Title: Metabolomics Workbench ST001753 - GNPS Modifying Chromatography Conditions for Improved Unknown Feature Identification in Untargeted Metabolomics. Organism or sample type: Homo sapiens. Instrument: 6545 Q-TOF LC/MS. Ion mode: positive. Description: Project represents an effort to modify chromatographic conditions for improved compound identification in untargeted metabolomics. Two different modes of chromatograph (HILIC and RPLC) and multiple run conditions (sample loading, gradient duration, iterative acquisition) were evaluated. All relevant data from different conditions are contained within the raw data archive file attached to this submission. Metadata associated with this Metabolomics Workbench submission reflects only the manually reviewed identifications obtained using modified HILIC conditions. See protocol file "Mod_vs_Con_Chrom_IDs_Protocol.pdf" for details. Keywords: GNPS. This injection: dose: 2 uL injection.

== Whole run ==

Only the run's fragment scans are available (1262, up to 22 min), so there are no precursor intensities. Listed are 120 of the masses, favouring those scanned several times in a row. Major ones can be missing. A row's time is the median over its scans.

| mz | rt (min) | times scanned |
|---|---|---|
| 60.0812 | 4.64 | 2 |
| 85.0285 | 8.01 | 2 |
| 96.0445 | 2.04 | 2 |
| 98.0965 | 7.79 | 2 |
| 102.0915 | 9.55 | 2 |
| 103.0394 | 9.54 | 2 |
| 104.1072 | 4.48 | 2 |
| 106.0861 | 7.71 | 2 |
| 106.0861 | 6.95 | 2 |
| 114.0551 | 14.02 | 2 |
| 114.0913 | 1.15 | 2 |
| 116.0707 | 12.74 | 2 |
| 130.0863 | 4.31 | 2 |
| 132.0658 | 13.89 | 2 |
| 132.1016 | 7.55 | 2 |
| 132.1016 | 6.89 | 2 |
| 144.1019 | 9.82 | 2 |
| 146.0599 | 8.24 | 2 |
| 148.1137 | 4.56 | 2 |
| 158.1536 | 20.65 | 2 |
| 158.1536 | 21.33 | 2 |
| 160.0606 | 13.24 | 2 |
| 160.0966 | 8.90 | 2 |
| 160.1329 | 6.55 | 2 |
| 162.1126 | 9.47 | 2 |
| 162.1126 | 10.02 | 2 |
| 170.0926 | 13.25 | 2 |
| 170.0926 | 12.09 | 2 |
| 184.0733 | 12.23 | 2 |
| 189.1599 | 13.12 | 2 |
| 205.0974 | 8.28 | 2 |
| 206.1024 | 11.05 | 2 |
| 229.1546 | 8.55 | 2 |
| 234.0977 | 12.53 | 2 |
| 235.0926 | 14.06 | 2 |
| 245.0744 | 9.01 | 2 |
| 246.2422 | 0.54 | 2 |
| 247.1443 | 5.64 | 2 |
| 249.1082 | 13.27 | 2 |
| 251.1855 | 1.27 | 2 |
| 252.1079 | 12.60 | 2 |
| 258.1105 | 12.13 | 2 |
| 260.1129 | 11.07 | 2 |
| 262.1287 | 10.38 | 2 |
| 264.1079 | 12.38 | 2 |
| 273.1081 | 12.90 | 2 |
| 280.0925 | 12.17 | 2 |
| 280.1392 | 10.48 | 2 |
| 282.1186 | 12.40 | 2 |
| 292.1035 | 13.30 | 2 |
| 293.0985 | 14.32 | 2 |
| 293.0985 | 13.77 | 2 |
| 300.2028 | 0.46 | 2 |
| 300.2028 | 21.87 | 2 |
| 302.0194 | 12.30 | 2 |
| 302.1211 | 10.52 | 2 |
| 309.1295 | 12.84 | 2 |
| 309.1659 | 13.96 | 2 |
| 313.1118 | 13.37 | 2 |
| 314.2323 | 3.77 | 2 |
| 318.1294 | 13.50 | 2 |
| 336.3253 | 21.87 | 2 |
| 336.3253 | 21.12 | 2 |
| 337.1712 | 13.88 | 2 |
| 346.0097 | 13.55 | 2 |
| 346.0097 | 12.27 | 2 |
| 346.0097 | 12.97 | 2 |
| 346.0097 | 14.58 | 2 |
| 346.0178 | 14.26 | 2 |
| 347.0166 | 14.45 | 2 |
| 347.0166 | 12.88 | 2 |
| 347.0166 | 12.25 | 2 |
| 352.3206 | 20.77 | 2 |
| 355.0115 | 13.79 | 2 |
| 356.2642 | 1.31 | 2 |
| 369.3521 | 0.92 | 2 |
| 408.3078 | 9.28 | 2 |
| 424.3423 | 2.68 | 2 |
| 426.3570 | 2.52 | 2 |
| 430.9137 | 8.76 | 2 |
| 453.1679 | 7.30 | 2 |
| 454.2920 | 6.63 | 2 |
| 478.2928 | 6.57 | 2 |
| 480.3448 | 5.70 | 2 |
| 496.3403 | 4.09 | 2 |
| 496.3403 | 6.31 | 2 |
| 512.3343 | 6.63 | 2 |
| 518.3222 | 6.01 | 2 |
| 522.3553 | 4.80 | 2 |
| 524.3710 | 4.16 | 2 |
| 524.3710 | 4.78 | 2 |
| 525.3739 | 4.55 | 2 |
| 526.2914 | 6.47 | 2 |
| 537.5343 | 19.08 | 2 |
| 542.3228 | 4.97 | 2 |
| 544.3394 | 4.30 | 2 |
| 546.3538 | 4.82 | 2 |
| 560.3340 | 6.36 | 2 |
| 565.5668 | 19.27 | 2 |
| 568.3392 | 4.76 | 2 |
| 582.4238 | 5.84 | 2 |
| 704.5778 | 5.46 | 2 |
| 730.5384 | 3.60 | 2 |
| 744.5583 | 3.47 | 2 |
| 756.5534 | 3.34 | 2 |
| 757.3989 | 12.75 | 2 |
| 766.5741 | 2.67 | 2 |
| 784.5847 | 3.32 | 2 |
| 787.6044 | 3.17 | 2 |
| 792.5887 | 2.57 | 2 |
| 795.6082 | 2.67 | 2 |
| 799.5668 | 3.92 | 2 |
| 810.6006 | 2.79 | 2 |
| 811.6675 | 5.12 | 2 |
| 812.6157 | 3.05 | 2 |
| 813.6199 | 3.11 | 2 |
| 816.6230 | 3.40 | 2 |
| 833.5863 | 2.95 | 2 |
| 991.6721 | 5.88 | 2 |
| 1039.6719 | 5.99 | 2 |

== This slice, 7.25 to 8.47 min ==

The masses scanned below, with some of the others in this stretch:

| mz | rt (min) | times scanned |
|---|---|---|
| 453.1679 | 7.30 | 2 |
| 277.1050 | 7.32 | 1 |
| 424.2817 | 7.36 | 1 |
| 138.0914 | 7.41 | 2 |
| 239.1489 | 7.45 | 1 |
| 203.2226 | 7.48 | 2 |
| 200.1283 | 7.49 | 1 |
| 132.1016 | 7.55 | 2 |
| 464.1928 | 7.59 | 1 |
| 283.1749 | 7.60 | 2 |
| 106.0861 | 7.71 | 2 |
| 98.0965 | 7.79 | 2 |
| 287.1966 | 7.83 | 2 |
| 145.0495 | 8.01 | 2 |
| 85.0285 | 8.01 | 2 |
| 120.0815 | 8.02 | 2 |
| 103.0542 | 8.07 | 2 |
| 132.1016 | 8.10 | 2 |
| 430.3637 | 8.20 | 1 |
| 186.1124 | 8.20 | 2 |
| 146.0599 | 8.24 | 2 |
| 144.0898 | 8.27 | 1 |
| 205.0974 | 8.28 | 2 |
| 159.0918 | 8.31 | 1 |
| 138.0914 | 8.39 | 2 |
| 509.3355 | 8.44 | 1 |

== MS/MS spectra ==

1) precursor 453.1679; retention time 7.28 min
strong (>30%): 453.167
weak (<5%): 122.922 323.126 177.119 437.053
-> Tentative composition C24H30KO6+.

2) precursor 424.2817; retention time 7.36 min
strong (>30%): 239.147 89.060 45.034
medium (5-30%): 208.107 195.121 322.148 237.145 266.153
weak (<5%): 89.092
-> Fragments with one fitting formula: 89.060 C4H9O2+, 45.034 C2H5O+. Possible markers: 89.060 (polyethylene glycol unit). Formula: undetermined. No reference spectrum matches.

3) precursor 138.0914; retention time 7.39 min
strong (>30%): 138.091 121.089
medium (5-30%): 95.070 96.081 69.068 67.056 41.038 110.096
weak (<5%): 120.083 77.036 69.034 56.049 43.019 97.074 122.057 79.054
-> Ion C8H12NO+, likely [M+H]+ of C8H11NO; structure open.
Fragment ions:
- m/z 41.038 C3H5+
- m/z 56.049 C3H6N+
- m/z 69.034 C4H5O+
- m/z 96.081 C6H10N+
- m/z 110.096 C7H12N+
- m/z 121.089 C8H11N+•
- m/z 138.091 C8H12NO+ precursor
Chance of each structure:
- 2,4,6-Trimethylpyridine 1-oxide, Cc1cc(C)[n+]([O-])c(C)c1 as [M+H]+ (13%)
- 1-hydroxy-2,4,5-trimethylpyridin-1-ium, Cc1cc(C)[n+](O)cc1C as [M]+ (13%)
- 1-hydroxy-2,3,6-trimethylpyridin-1-ium, Cc1ccc(C)[n+](O)c1C as [M]+ (9%)
- 1-hydroxy-2,3,4-trimethylpyridin-1-ium, Cc1cc[n+](O)c(C)c1C as [M]+ (7%)
- 2,3,5-trimethyl-1-oxidopyridin-1-ium, Cc1cc(C)c(C)[n+]([O-])c1 as [M+H]+ (4%)
- not listed (54%)

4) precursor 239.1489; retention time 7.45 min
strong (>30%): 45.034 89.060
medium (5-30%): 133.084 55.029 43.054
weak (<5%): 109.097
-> [M+H]+ of C10H22O6; probably pentaethylene glycol, OCCOCCOCCOCCOCCO or a near isomer.
Fragment ions:
- m/z 43.054 C3H7+
- m/z 45.034 C2H5O+
- m/z 89.060 C4H9O2+
Chance of each structure for C10H22O6 [M+H]+:
- pentaethylene glycol, OCCOCCOCCOCCOCCO (33%)
- not listed (67%)

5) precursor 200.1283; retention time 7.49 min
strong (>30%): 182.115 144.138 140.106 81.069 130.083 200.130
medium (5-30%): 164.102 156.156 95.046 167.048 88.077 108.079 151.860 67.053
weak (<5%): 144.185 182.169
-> Ion formula C10H18NO3+; adduct and structure open.

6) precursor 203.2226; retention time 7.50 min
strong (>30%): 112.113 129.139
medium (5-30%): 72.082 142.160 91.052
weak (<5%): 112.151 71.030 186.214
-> Tentative composition C10H27N4+. The call may need more than this one scan.

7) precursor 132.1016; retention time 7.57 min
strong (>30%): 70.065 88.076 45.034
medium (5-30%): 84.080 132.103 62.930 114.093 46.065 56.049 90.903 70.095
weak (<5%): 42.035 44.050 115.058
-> C6H13NO2, [M+H]+: 4-(2-Hydroxyethyl)morpholine or an isomer (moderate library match). OCCN1CCOCC1.
Fragment ions:
- m/z 44.050 C2H6N+
- m/z 45.034 C2H5O+
- m/z 70.065 C4H8N+
- m/z 84.080 C5H10N+
- m/z 88.076 C4H10NO+
- m/z 132.103 C6H14NO2+ precursor

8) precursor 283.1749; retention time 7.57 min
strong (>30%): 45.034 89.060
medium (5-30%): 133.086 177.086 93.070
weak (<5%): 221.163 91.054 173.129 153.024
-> [M+H]+ of C12H26O7: Hexaethylene glycol, OCCOCCOCCOCCOCCOCCO, or an isomer much like it. Likely class: Organooxygen compounds.
Fragment ions:
- m/z 45.034 C2H5O+
- m/z 89.060 C4H9O2+
- m/z 93.070 C7H9+
- m/z 133.086 C6H13O3+
Chance of each structure for C12H26O7 [M+H]+:
- Hexaethylene glycol, OCCOCCOCCOCCOCCOCCO (47%)
- not listed (53%)

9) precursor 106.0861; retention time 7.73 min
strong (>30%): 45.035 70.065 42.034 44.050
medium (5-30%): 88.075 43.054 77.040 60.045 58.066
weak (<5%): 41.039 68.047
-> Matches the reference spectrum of Diethanolamine. Formula C4H11NO2, ion [M+H]+, structure OCCNCCO.
Fragment ions:
- m/z 41.039 C3H5+
- m/z 42.034 C2H4N+
- m/z 43.054 C3H7+
- m/z 44.050 C2H6N+
- m/z 58.066 C3H8N+
- m/z 70.065 C4H8N+
- m/z 88.075 C4H10NO+

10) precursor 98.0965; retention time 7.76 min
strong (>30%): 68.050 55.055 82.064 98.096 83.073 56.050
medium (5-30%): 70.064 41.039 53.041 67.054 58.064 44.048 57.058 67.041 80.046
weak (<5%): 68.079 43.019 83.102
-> Ion formula C6H12N+; adduct and structure open.
Fragment ions:
- m/z 41.039 C3H5+
- m/z 55.055 C4H7+
- m/z 56.050 C3H6N+
- m/z 58.064 C3H8N+
- m/z 67.054 C5H7+
- m/z 68.050 C4H6N+
- m/z 70.064 C4H8N+
- m/z 82.064 C5H8N+
- m/z 98.096 C6H12N+ precursor

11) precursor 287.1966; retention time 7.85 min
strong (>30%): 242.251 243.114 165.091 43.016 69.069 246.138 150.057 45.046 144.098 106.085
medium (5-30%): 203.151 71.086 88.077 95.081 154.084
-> Fragments with one fitting formula: 71.086 C5H11+, 69.069 C5H9+. Formula: undetermined. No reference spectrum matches.

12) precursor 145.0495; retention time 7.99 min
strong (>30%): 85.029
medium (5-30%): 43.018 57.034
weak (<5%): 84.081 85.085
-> Ion formula C6H9O4+; adduct and structure open.
Fragment ions:
- m/z 43.018 C2H3O+
- m/z 57.034 C3H5O+
- m/z 85.029 C4H5O2+

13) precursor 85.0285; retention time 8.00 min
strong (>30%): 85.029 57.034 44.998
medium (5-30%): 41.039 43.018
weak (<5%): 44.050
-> Tentative composition C4H5O2+. Possibly formed in the source.
Fragment ions:
- m/z 41.039 C3H5+
- m/z 43.018 C2H3O+
- m/z 44.998 CHO2+
- m/z 57.034 C3H5O+
- m/z 85.029 C4H5O2+ precursor

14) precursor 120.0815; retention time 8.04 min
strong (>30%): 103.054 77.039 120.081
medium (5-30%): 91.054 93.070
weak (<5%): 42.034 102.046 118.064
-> Ion formula C8H10N+; adduct and structure open.
Fragment ions:
- m/z 42.034 C2H4N+
- m/z 77.039 C6H5+
- m/z 91.054 C7H7+
- m/z 93.070 C7H9+
- m/z 103.054 C8H7+
- m/z 120.081 C8H10N+ precursor

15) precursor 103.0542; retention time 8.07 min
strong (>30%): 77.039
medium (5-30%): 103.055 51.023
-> Ion formula C8H7+; adduct and structure open.
Fragment ions:
- m/z 51.023 C4H3+
- m/z 77.039 C6H5+
- m/z 103.055 C8H7+ precursor

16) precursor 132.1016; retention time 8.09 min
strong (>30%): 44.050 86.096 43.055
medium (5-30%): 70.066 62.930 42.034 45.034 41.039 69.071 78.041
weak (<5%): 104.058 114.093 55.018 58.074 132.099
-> Ion formula C6H14NO2+; adduct and structure open.
Fragment ions:
- m/z 41.039 C3H5+
- m/z 42.034 C2H4N+
- m/z 43.055 C3H7+
- m/z 44.050 C2H6N+
- m/z 45.034 C2H5O+
- m/z 69.071 C5H9+
- m/z 70.066 C4H8N+
- m/z 86.096 C5H12N+

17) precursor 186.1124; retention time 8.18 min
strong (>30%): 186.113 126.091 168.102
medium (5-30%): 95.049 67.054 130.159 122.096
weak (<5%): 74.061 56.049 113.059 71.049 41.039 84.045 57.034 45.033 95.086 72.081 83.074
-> Ion formula C9H16NO3+; adduct and structure open.
Fragment ions:
- m/z 41.039 C3H5+
- m/z 45.033 C2H5O+
- m/z 56.049 C3H6N+
- m/z 57.034 C3H5O+
- m/z 67.054 C5H7+
- m/z 71.049 C4H7O+
- m/z 72.081 C4H10N+
- m/z 74.061 C3H8NO+
- m/z 84.045 C4H6NO+
- m/z 95.049 C6H7O+
- m/z 95.086 C7H11+
- m/z 113.059 C6H9O2+
- m/z 122.096 C8H12N+
- m/z 126.091 C7H12NO+
- m/z 168.102 C9H14NO2+
- m/z 186.113 C9H16NO3+ precursor

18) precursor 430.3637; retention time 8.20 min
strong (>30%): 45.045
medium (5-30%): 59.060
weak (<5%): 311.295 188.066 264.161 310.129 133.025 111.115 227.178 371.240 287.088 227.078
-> Fragments with one fitting formula: 59.060 C2H7N2+. Ranked ion formulas (unconfirmed): C23H48N3O4+ 0.63. Top candidate: [M+H]+ of C23H47N3O4. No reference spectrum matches.

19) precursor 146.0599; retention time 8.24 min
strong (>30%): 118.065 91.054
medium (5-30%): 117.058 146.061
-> Ion formula C9H8NO+; adduct and structure open. Possibly formed in the source.
Fragment ions:
- m/z 91.054 C7H7+
- m/z 117.058 C8H7N+•
- m/z 118.065 C8H8N+
- m/z 146.061 C9H8NO+ precursor

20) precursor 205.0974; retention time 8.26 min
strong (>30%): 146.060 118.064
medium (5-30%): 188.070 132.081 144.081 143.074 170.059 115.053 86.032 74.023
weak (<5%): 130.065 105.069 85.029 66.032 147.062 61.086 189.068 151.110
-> Tryptophan, C11H12N2O2, [M+H]+, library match (level 2). SMILES c1(CC(N)C(=O)O)c[nH]c2ccccc12.
Fragment ions:
- m/z 74.023 C2H4NO2+
- m/z 115.053 C9H7+
- m/z 130.065 C9H8N+ indolylmethyl (quinolinium)
- m/z 132.081 C9H10N+
- m/z 143.074 C10H9N+•
- m/z 144.081 C10H10N+
- m/z 146.060 C9H8NO+
- m/z 170.059 C11H8NO+
- m/z 188.070 C11H10NO2+

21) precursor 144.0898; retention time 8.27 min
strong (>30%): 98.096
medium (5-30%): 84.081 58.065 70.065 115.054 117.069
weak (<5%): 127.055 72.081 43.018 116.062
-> Fragments with one fitting formula: 98.096 C6H12N+, 84.081 C5H10N+, 70.065 C4H8N+. Formula: undetermined. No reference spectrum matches.

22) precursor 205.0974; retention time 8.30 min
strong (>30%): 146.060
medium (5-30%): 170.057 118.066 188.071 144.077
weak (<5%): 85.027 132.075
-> Tentative composition C11H13N2O2+. The call may need more than this one scan.
Fragment ions:
- m/z 146.060 C9H8NO+
- m/z 188.071 C11H10NO2+
Chance of each structure for C11H12N2O2 [M+H]+:
- Tryptophan, NC(Cc1c[nH]c2ccccc12)C(=O)O (45%)
- not listed (55%)

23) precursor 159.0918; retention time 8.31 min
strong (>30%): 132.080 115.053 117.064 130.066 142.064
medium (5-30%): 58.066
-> Tentative composition C10H11N2+. The call may need more than this one scan.

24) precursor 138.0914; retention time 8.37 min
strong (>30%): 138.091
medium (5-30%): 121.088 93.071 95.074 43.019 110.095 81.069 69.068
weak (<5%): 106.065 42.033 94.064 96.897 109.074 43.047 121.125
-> Ion formula C8H12NO+; adduct and structure open. A better scan would help confirm this.

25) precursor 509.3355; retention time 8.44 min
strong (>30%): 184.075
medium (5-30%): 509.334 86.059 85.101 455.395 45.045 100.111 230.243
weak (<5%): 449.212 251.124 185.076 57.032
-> Ion C24H50N2O7P+, likely [M+H]+ of C24H49N2O7P; structure open.

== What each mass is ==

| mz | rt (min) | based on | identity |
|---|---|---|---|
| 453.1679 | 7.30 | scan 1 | tentatively C24H30KO6+ |
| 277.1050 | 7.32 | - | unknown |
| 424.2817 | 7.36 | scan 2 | unknown |
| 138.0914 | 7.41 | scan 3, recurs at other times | probably C8H11NO [M+H]+ (perhaps background, or a peak's tail) |
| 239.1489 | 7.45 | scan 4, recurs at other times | likely pentaethylene glycol or an isomer, C10H22O6 [M+H]+, usually a lab contaminant (perhaps background, or a peak's tail) |
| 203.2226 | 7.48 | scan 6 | tentatively C10H27N4+ |
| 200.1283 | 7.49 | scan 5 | probably C10H18NO3+ |
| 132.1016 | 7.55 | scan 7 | tentatively 4-(2-Hydroxyethyl)morpholine or an isomer, C6H13NO2 [M+H]+, usually a lab contaminant |
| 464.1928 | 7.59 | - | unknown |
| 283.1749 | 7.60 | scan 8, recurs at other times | Hexaethylene glycol or an isomer, C12H26O7 [M+H]+, usually a lab contaminant (perhaps background, or a peak's tail) |
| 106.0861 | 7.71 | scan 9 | putatively Diethanolamine, C4H11NO2 [M+H]+, usually a lab contaminant |
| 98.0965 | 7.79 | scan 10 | C6H12N+ |
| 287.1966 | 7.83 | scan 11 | unknown |
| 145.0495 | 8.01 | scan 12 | C6H9O4+ |
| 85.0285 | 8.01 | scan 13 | tentatively C4H5O2+ |
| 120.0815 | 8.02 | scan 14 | C8H10N+ |
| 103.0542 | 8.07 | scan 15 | C8H7+ |
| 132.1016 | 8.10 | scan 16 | C6H14NO2+ |
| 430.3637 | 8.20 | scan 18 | unknown |
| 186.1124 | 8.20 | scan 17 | C9H16NO3+ |
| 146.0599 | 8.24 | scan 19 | C9H8NO+ |
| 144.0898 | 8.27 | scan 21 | unknown |
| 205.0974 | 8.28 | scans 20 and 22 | putatively Tryptophan, C11H12N2O2 [M+H]+ |
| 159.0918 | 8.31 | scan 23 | tentatively C10H11N2+ |
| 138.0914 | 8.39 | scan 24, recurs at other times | probably C8H12NO+ (perhaps background, or a peak's tail) |
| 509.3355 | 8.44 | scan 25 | probably C24H49N2O7P [M+H]+ |